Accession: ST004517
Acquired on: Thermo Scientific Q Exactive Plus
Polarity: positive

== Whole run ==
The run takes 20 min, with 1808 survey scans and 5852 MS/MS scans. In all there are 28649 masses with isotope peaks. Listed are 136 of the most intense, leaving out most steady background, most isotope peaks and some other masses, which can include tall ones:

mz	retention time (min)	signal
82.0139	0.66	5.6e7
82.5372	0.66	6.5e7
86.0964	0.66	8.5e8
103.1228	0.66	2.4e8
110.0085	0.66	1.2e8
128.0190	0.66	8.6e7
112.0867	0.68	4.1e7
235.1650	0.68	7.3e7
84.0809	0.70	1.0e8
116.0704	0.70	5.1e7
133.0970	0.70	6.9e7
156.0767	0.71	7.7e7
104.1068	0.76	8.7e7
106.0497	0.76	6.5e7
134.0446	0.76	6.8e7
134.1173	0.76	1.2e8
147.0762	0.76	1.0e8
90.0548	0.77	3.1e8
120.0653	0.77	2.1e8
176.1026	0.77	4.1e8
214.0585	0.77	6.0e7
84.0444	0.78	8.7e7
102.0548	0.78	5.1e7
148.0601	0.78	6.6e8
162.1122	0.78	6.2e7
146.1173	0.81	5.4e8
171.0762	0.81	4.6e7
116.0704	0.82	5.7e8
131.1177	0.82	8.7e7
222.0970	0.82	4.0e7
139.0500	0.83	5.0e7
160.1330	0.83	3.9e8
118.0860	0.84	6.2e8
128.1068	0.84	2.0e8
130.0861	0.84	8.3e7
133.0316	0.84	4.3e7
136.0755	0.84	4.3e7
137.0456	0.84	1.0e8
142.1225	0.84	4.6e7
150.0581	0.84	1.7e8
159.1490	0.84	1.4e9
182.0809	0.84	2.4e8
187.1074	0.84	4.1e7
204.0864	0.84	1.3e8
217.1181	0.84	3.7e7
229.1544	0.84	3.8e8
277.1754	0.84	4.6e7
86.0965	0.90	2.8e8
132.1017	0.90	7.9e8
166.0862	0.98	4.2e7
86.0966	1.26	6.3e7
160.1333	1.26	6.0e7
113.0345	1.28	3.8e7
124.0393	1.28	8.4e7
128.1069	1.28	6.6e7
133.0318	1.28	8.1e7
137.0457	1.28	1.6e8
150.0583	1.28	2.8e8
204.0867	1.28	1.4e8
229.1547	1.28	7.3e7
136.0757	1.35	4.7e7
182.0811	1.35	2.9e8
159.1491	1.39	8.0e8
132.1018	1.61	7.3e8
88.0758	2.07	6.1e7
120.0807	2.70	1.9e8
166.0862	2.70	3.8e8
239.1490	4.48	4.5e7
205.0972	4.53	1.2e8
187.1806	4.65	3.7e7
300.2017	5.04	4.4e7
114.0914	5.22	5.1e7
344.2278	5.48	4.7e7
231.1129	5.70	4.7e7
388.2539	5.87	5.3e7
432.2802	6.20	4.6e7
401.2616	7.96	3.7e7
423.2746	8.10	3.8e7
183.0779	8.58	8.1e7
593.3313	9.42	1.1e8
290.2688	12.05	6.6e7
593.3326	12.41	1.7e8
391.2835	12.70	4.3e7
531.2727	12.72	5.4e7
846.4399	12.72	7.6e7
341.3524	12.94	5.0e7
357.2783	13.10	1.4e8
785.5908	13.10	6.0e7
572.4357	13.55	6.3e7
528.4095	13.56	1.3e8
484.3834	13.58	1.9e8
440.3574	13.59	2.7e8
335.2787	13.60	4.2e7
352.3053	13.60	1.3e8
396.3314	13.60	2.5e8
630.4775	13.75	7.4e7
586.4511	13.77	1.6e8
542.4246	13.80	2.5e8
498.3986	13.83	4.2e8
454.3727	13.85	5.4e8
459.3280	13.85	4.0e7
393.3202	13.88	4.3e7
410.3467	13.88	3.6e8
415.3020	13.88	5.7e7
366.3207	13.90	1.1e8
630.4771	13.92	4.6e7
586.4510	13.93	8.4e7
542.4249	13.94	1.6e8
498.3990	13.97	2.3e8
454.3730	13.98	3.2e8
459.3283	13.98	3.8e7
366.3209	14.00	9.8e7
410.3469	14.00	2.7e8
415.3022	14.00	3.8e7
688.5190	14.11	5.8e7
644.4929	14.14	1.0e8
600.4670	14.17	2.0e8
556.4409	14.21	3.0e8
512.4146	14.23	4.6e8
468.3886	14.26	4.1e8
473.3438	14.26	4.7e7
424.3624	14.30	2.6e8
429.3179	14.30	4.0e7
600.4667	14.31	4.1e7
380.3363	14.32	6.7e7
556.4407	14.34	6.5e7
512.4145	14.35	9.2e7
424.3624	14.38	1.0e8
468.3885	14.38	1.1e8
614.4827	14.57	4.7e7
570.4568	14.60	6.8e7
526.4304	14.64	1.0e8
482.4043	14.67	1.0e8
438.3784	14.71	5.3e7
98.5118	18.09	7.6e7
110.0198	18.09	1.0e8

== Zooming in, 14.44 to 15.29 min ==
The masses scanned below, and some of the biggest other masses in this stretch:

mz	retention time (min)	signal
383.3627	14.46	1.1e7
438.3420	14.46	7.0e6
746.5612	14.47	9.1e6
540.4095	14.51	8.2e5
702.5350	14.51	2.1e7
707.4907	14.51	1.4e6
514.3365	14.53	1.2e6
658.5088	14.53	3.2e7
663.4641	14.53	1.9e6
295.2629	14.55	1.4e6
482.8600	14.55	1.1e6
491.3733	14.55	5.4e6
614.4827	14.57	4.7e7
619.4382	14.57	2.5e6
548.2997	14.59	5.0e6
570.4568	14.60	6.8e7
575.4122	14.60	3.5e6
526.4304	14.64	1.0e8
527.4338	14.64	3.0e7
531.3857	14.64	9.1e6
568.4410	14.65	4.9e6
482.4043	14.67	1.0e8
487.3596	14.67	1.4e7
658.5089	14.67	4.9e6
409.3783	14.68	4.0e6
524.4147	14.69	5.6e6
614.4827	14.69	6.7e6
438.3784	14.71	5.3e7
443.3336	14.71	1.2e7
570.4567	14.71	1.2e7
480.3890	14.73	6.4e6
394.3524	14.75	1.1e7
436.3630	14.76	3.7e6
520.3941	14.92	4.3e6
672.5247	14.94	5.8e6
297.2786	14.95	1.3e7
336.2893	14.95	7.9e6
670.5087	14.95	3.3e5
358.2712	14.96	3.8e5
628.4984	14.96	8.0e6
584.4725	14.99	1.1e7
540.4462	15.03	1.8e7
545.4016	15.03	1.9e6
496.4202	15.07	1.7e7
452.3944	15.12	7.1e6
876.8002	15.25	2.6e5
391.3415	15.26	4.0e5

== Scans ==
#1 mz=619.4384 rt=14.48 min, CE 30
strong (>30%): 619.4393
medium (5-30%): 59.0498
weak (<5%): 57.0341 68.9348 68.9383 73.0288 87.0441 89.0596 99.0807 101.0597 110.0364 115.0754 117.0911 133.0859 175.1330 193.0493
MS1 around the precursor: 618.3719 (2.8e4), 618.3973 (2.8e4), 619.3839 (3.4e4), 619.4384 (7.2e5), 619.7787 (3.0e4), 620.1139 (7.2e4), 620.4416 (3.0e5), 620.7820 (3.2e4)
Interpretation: Likely formula C31H64O10 ([M+Na]+, ion C31H64NaO10+). Likely class: Organooxygen compounds. This ion alone may not settle the call.
Fragment ions:
57.0341: C3H5O+
59.0498: C3H7O+
73.0288: C3H5O2+
87.0441: C4H7O2+
89.0596: C4H9O2+
99.0807: C6H11O+
101.0597: C5H9O2+
115.0754: C6H11O2+
117.0911: C6H13O2+
133.0859: C6H13O3+
175.1330: C9H19O3+
193.0493: C10H9O4+
619.4393: precursor

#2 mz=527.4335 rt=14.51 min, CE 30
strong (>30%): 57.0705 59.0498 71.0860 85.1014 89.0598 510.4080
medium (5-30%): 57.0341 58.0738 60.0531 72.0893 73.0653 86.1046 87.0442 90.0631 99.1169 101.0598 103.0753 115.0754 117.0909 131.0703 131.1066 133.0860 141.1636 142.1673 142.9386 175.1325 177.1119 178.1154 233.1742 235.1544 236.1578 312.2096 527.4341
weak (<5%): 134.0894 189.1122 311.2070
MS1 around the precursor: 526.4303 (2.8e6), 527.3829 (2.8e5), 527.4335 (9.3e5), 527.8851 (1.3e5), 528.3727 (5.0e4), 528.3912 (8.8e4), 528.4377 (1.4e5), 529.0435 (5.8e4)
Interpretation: Likely formula C27H56O8 ([M+NH4]+, ion C27H60NO8+). What was isolated is the M+1 isotope of that ion.

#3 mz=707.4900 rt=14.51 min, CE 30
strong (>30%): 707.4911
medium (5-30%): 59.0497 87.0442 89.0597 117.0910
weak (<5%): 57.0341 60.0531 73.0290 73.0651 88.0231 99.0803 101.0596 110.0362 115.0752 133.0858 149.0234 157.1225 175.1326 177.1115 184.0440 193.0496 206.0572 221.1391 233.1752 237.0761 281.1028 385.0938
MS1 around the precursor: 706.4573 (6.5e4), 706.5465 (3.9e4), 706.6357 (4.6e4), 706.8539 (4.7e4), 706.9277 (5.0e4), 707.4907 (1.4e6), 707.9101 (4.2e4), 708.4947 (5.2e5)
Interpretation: Best ion formula, uncertain: C35H72NaO12+. This ion alone may not settle the call.
Fragment ions:
57.0341: C3H5O+
59.0497: C3H7O+
73.0290: C3H5O2+
73.0651: C4H9O+
87.0442: C4H7O2+
89.0597: C4H9O2+
99.0803: C6H11O+
101.0596: C5H9O2+
110.0362: C6H6O2+•
115.0752: C6H11O2+
117.0910: C6H13O2+
133.0858: C6H13O3+
149.0234: C8H5O3+
157.1225: C9H17O2+
175.1326: C9H19O3+
177.1115: C8H17O4+
193.0496: C10H9O4+
233.1752: C12H25O4+
237.0761: C12H13O5+
281.1028: C14H17O6+
707.4911: precursor

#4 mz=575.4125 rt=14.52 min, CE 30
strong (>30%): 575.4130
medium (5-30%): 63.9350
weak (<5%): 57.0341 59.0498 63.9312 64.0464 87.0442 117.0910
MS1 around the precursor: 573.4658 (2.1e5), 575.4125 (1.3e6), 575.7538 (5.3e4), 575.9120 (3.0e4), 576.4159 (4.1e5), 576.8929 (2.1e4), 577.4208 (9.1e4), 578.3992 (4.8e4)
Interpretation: Composition C29H60NaO9+; not identified further. This ion alone may not settle the call.

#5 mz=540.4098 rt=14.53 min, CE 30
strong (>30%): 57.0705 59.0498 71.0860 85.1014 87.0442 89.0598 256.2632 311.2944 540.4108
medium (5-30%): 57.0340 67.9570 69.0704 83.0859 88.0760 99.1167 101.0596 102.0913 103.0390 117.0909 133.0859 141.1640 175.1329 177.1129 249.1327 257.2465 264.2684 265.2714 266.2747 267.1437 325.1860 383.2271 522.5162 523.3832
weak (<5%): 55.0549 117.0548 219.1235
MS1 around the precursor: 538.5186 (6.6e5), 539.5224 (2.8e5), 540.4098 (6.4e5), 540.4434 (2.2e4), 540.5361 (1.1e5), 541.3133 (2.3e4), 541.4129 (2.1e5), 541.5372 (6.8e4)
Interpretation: Best ion formula, uncertain: C27H58NO9+.
Fragment ions:
55.0549: C4H7+
57.0340: C3H5O+
57.0705: C4H9+
59.0498: C3H7O+
69.0704: C5H9+
71.0860: C5H11+
83.0859: C6H11+
85.1014: C6H13+
87.0442: C4H7O2+
89.0598: C4H9O2+
99.1167: C7H15+
101.0596: C5H9O2+
103.0390: C4H7O3+
117.0548: C5H9O3+
117.0909: C6H13O2+
133.0859: C6H13O3+
141.1640: C10H21+
175.1329: C9H19O3+
177.1129: C8H17O4+
219.1235: C10H19O5+
249.1327: C11H21O6+
256.2632: C16H34NO+
257.2465: C16H33O2+
264.2684: C18H34N+
267.1437: C11H23O7+
325.1860: C14H29O8+
383.2271: C17H35O9+
523.3832: C27H55O9+ (NH3 lost)
540.4108: precursor

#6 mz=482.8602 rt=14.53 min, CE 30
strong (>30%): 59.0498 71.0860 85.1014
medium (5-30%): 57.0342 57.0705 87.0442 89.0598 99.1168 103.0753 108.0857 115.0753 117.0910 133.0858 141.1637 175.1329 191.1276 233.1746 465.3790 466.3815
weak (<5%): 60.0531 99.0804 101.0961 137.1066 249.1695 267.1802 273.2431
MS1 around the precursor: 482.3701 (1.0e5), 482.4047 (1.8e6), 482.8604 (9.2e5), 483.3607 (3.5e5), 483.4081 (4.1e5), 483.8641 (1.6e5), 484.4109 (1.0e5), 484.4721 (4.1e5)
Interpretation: Low-mass fragments fit 141.1637 C10H21+, 133.0858 C6H13O3+, 117.0910 C6H13O2+, 115.0753 C6H11O2+, 103.0753 C5H11O2+, 99.1168 C7H15+, 89.0598 C4H9O2+, 87.0442 C4H7O2+, 85.1014 C6H13+, 71.0860 C5H11+, 59.0498 C3H7O+, 57.0705 C4H9+, 57.0342 C3H5O+. Often a marker: 133.0858 (polyethylene glycol unit), 89.0598 (polyethylene glycol unit); isomers are possible. No confident formula. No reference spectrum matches. The spectrum may be mixed.

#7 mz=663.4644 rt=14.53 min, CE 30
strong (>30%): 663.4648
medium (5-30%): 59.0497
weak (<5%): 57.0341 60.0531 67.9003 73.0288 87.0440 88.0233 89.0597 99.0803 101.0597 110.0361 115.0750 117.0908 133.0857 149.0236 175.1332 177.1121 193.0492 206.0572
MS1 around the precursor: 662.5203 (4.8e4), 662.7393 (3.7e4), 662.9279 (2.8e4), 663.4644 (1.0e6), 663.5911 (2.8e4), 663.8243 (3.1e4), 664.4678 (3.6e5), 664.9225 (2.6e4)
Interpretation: Likely formula C33H68O11 ([M+Na]+, ion C33H68NaO11+). This ion alone may not settle the call.
Fragment ions:
57.0341: C3H5O+
59.0497: C3H7O+
73.0288: C3H5O2+
87.0440: C4H7O2+
89.0597: C4H9O2+
99.0803: C6H11O+
101.0597: C5H9O2+
110.0361: C6H6O2+•
115.0750: C6H11O2+
117.0908: C6H13O2+
133.0857: C6H13O3+
149.0236: C8H5O3+
175.1332: C9H19O3+
177.1121: C8H17O4+
193.0492: C10H9O4+
663.4648: precursor

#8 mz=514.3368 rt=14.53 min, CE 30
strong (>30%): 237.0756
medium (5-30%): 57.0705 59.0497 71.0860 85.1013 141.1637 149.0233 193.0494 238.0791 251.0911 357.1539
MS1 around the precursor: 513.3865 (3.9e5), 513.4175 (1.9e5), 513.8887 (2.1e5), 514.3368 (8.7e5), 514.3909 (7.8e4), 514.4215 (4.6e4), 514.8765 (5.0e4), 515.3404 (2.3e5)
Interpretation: Best ion formula, uncertain: C27H48NO8+.
Fragment ions:
57.0705: C4H9+
59.0497: C3H7O+
71.0860: C5H11+
85.1013: C6H13+
141.1637: C10H21+
149.0233: C8H5O3+
193.0494: C10H9O4+
237.0756: C12H13O5+
251.0911: C13H15O5+
357.1539: C17H25O8+

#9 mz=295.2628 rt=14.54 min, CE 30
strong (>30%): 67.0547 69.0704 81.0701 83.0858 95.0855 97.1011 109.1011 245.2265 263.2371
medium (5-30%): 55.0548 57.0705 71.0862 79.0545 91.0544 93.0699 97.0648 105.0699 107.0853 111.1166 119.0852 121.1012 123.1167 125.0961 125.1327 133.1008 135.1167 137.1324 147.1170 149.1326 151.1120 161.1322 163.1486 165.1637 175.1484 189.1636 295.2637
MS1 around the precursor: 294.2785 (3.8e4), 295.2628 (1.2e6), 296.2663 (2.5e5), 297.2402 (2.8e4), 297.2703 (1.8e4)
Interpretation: A weak lead: FA 18:1;O methyl ester, C19H36O3, [M+H-H2O]+.
Fragment ions:
55.0548: C4H7+
57.0705: C4H9+
67.0547: C5H7+
69.0704: C5H9+
71.0862: C5H11+
79.0545: C6H7+
81.0701: C6H9+
83.0858: C6H11+
91.0544: C7H7+
93.0699: C7H9+
95.0855: C7H11+
97.0648: C6H9O+
97.1011: C7H13+
105.0699: C8H9+
107.0853: C8H11+
109.1011: C8H13+
111.1166: C8H15+
119.0852: C9H11+
121.1012: C9H13+
123.1167: C9H15+
125.0961: C8H13O+
125.1327: C9H17+
133.1008: C10H13+
135.1167: C10H15+
137.1324: C10H17+
147.1170: C11H15+
149.1326: C11H17+
151.1120: C10H15O+
161.1322: C12H17+
163.1486: C12H19+
165.1637: C12H21+
245.2265: C18H29+
263.2371: C18H31O+ (CH4O lost)
295.2637: precursor

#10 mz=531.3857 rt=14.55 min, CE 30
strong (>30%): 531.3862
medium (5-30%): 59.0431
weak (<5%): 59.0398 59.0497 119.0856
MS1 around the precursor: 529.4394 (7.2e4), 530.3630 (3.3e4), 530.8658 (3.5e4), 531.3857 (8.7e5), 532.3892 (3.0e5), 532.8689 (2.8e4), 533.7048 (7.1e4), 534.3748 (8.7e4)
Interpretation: Composition C27H56NaO8+; not identified further. This ion alone may not settle the call.

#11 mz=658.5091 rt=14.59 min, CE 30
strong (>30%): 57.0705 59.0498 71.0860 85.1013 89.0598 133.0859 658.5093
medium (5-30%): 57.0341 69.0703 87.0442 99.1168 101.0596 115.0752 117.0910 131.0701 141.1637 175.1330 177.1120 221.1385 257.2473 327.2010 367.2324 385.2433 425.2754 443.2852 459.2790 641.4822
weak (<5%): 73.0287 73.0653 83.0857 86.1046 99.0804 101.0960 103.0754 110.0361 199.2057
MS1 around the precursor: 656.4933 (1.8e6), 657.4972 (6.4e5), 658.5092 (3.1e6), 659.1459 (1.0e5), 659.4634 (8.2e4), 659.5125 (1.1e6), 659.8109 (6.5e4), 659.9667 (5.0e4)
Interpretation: Elutes with scan 7, and together they fit one molecule, C33H68O11, as [M+Na]+ there and [M+NH4]+ here. [M+NH4]+ of C33H68O11; a weak lead is C13-Alcohol-10-ethoxylate, CCCCCCCCCCCCCOCCOCCOCCOCCOCCOCCOCCOCCOCCOCCO or something close to it.
Fragment ions:
57.0341: C3H5O+
57.0705: C4H9+
59.0498: C3H7O+
69.0703: C5H9+
71.0860: C5H11+
73.0287: C3H5O2+
73.0653: C4H9O+
83.0857: C6H11+
85.1013: C6H13+
87.0442: C4H7O2+
89.0598: C4H9O2+
99.1168: C7H15+
101.0596: C5H9O2+
103.0754: C5H11O2+
115.0752: C6H11O2+
117.0910: C6H13O2+
131.0701: C6H11O3+
133.0859: C6H13O3+
141.1637: C10H21+
175.1330: C9H19O3+
177.1120: C8H17O4+
199.2057: C13H27O+
221.1385: C10H21O5+
257.2473: C16H33O2+
327.2010: C14H31O8+
385.2433: C17H37O9+
443.2852: C20H43O10+
459.2790: C20H43O11+
641.4822: C33H69O11+ (NH3 lost)
658.5093: precursor
Chance of each structure for C33H68O11 [M+NH4]+:
C13-Alcohol-10-ethoxylate, CCCCCCCCCCCCCOCCOCCOCCOCCOCCOCCOCCOCCOCCOCCO (38%)
CC(C)CCCCCCCCCCOCCOCCOCCOCCOCCOCCOCCOCCOCCOCCO (4%)
none of these (58%)

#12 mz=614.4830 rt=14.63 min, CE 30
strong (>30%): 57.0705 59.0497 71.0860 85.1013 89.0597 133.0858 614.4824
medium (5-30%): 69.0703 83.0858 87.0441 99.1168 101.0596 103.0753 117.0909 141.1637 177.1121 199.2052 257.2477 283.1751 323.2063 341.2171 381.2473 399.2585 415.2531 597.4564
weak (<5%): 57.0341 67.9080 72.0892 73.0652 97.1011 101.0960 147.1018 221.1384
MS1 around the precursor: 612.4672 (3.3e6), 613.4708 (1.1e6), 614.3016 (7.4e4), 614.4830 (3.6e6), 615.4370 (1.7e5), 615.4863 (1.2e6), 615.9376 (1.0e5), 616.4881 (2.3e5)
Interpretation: Appears at about the same time as scan 1, and the two masses fit one molecule, C31H64O10, as [M+Na]+ there and [M+NH4]+ here. [M+NH4]+ of C31H64O10; a weak lead is CCCCCCCCCCOCC(C)OCC(C)OCC(C)OCCOCCOCCOCCOCCOCCO or something close to it. Likely class: Organooxygen compounds.
Fragment ions:
57.0341: C3H5O+
57.0705: C4H9+
59.0497: C3H7O+
69.0703: C5H9+
71.0860: C5H11+
73.0652: C4H9O+
83.0858: C6H11+
85.1013: C6H13+
87.0441: C4H7O2+
89.0597: C4H9O2+
99.1168: C7H15+
101.0596: C5H9O2+
103.0753: C5H11O2+
117.0909: C6H13O2+
133.0858: C6H13O3+
141.1637: C10H21+
177.1121: C8H17O4+
199.2052: C13H27O+
257.2477: C16H33O2+
283.1751: C12H27O7+
323.2063: C15H31O7+
341.2171: C15H33O8+
399.2585: C18H39O9+
415.2531: C18H39O10+
597.4564: C31H65O10+ (NH3 lost)
614.4824: precursor

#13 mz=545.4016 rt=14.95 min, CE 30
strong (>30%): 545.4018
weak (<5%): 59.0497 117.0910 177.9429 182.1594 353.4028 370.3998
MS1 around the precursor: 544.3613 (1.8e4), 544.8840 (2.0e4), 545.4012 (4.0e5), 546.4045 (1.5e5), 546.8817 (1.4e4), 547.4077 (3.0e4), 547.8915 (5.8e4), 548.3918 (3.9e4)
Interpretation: Likely formula C28H58O8 ([M+Na]+, ion C28H58NaO8+). This ion alone may not settle the call.
Fragment ions:
59.0497: C3H7O+
117.0910: C6H13O2+
545.4018: precursor

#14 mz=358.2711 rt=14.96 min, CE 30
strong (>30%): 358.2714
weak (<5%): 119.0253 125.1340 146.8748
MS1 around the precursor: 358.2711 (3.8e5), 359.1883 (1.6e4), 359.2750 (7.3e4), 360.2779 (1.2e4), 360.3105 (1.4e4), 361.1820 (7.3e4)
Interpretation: Best ion formula, uncertain: C21H37NNaO2+. This ion alone may not settle the call.

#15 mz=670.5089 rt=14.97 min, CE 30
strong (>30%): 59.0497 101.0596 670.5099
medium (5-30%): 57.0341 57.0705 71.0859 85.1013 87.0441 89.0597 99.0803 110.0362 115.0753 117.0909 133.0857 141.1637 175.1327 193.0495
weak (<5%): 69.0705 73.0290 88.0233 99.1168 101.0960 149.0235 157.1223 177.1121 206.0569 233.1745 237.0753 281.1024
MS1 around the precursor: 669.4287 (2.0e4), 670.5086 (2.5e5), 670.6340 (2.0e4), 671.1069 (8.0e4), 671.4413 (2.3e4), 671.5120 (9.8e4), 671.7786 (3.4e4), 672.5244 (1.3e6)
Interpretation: Likely formula C34H68O11 ([M+NH4]+, ion C34H72NO11+).
Fragment ions:
57.0341: C3H5O+
57.0705: C4H9+
59.0497: C3H7O+
71.0859: C5H11+
85.1013: C6H13+
87.0441: C4H7O2+
89.0597: C4H9O2+
99.0803: C6H11O+
101.0596: C5H9O2+
101.0960: C6H13O+
115.0753: C6H11O2+
117.0909: C6H13O2+
133.0857: C6H13O3+
141.1637: C10H21+
175.1327: C9H19O3+
177.1121: C8H17O4+
193.0495: C10H9O4+
670.5099: precursor

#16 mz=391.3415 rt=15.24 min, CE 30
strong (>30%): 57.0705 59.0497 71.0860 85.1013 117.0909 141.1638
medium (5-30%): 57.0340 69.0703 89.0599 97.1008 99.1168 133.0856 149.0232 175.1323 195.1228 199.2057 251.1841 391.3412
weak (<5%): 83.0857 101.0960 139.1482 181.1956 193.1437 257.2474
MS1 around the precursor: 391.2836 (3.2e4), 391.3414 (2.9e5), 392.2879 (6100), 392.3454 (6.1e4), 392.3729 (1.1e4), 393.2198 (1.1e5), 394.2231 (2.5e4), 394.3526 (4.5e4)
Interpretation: [M+H]+ of C22H46O5; a weak lead is CCCCCCCCCCOCC(C)OCC(C)OCC(C)OCC(C)O or something close to it.
Fragment ions:
57.0340: C3H5O+
57.0705: C4H9+
59.0497: C3H7O+
69.0703: C5H9+
71.0860: C5H11+
83.0857: C6H11+
85.1013: C6H13+
97.1008: C7H13+
99.1168: C7H15+
101.0960: C6H13O+
117.0909: C6H13O2+
139.1482: C10H19+
141.1638: C10H21+
175.1323: C9H19O3+
195.1228: C8H19O5+
199.2057: C13H27O+
257.2474: C16H33O2+
391.3412: precursor

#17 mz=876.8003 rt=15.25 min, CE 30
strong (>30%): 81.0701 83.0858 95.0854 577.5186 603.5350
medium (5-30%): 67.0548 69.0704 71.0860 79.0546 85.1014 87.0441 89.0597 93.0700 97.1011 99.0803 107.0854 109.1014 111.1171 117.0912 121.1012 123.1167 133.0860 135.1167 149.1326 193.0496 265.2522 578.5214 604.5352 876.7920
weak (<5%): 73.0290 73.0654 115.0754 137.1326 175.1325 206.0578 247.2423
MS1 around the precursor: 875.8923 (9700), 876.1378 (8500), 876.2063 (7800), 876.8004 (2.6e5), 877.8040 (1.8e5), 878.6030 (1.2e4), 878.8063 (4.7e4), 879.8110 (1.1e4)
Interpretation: Level 3: TG 52:2 | C55H102O6 | [M+NH4]+.
Fragment ions:
67.0548: C5H7+
69.0704: C5H9+
71.0860: C5H11+
73.0290: C3H5O2+
79.0546: C6H7+
81.0701: C6H9+
83.0858: C6H11+
85.1014: C6H13+
87.0441: C4H7O2+
93.0700: C7H9+
95.0854: C7H11+
97.1011: C7H13+
99.0803: C6H11O+
107.0854: C8H11+
109.1014: C8H13+
111.1171: C8H15+
115.0754: C6H11O2+
117.0912: C6H13O2+
121.1012: C9H13+
123.1167: C9H15+
135.1167: C10H15+
137.1326: C10H17+
149.1326: C11H17+
175.1325: C9H19O3+
193.0496: C10H9O4+
247.2423: C18H31+
265.2522: C18H33O+
577.5186: C37H69O4+
603.5350: C39H71O4+
876.7920: precursor

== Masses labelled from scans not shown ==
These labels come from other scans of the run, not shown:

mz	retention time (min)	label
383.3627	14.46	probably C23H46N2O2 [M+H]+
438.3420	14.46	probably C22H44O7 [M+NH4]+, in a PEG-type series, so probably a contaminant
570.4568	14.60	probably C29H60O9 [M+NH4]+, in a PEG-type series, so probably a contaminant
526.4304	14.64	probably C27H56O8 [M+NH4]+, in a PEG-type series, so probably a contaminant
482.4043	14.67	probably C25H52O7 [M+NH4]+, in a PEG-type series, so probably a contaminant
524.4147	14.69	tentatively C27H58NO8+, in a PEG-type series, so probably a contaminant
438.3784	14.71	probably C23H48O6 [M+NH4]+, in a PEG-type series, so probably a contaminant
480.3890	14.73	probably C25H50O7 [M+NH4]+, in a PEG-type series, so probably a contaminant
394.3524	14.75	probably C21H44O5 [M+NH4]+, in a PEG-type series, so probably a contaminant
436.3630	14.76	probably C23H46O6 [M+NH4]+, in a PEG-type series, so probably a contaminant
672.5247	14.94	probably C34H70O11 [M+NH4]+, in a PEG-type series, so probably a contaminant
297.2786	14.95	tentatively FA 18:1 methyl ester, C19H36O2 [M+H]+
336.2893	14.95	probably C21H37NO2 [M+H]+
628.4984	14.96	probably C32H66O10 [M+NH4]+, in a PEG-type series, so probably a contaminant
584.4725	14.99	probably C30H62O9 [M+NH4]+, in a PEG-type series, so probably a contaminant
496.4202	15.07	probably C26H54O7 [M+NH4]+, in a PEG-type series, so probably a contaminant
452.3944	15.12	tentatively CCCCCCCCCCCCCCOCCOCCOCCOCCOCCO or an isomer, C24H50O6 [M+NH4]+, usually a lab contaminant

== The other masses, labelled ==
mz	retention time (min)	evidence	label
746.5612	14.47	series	probably an ethoxylated polymer, one of a series with steps of C2H4O
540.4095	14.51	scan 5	tentatively C27H58NO9+
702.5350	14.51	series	probably an ethoxylated polymer, one of a series with steps of C2H4O
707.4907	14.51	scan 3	tentatively C35H72NaO12+
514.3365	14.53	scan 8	tentatively C27H48NO8+
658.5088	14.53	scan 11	tentatively C13-Alcohol-10-ethoxylate or an isomer, C33H68O11 [M+NH4]+, usually a lab contaminant
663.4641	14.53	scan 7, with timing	probably [M+Na]+ of the molecule that gives 658.5088 (tentatively C13-Alcohol-10-ethoxylate or an isomer), usually a lab contaminant
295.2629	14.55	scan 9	tentatively FA 18:1;O methyl ester, C19H36O3 [M+H-H2O]+
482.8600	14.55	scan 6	no label
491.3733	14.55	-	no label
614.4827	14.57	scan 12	tentatively CCCCCCCCCCOCC(C)OCC(C)OCC(C)OCCOCCOCCOCCOCCOCCO or an isomer, C31H64O10 [M+NH4]+, usually a lab contaminant
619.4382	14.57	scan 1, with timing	probably [M+Na]+ of the molecule that gives 614.4827 (C31H64O10), usually a lab contaminant
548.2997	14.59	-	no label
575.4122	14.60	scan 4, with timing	probably [M+Na]+ of the molecule that gives 570.4568 (C29H60O9), in a PEG-type series, so probably a contaminant
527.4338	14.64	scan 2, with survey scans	probably an isotope peak of 526.4304
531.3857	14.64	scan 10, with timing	probably [M+Na]+ of the molecule that gives 526.4304 (C27H56O8), in a PEG-type series, so probably a contaminant
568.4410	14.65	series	probably an ethoxylated polymer, one of a series with steps of C2H4O
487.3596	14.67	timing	probably [M+Na]+ of the molecule that gives 482.4043 (C25H52O7), in a PEG-type series, so probably a contaminant
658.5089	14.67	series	probably an ethoxylated polymer, one of a series with steps of C2H4O
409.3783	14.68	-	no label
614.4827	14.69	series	probably an ethoxylated polymer, one of a series with steps of C2H4O
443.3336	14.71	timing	probably [M+Na]+ of the molecule that gives 438.3784 (C23H48O6), in a PEG-type series, so probably a contaminant
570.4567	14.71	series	probably an ethoxylated polymer, one of a series with steps of C2H4O
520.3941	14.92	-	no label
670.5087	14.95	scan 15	probably C34H68O11 [M+NH4]+
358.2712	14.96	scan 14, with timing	probably [M+Na]+ of the molecule that gives 336.2893 (C21H37NO2)
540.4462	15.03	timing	probably [M+NH4]+ of the molecule that gives 545.4016 (C28H58O8)
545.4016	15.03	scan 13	probably C28H58O8 [M+Na]+
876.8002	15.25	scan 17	TG 52:2, C55H102O6 [M+NH4]+
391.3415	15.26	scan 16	tentatively CCCCCCCCCCOCC(C)OCC(C)OCC(C)OCC(C)O or an isomer, C22H46O5 [M+H]+, usually a lab contaminant

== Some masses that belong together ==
- At 14.53 min, 2 masses probably come from one molecule, tentatively C13-Alcohol-10-ethoxylate or an isomer (C33H68O11), usually a lab contaminant: 658.5088 [M+NH4]+ and 663.4641 [M+Na]+.
- At 14.57 min, 2 masses probably come from one molecule, tentatively CCCCCCCCCCOCC(C)OCC(C)OCC(C)OCCOCCOCCOCCOCCOCCO or an isomer (C31H64O10), usually a lab contaminant: 614.4827 [M+NH4]+ and 619.4382 [M+Na]+.
- At 14.60 min, 2 masses probably come from one molecule, C29H60O9, in a PEG-type series, so probably a contaminant: 570.4568 [M+NH4]+ and 575.4122 [M+Na]+.
- At 14.64 min, 2 masses probably come from one molecule, C27H56O8, in a PEG-type series, so probably a contaminant: 526.4304 [M+NH4]+ and 531.3857 [M+Na]+.
- At 14.67 min, 2 masses probably come from one molecule, C25H52O7, in a PEG-type series, so probably a contaminant: 482.4043 [M+NH4]+ and 487.3596 [M+Na]+.
- At 14.71 min, 2 masses probably come from one molecule, C23H48O6, in a PEG-type series, so probably a contaminant: 438.3784 [M+NH4]+ and 443.3336 [M+Na]+.
- At 14.95 min, 2 masses probably come from one molecule, C21H37NO2: 336.2893 [M+H]+ and 358.2712 [M+Na]+.
- At 15.03 min, 2 masses probably come from one molecule, C28H58O8: 545.4016 [M+Na]+ and 540.4462 [M+NH4]+.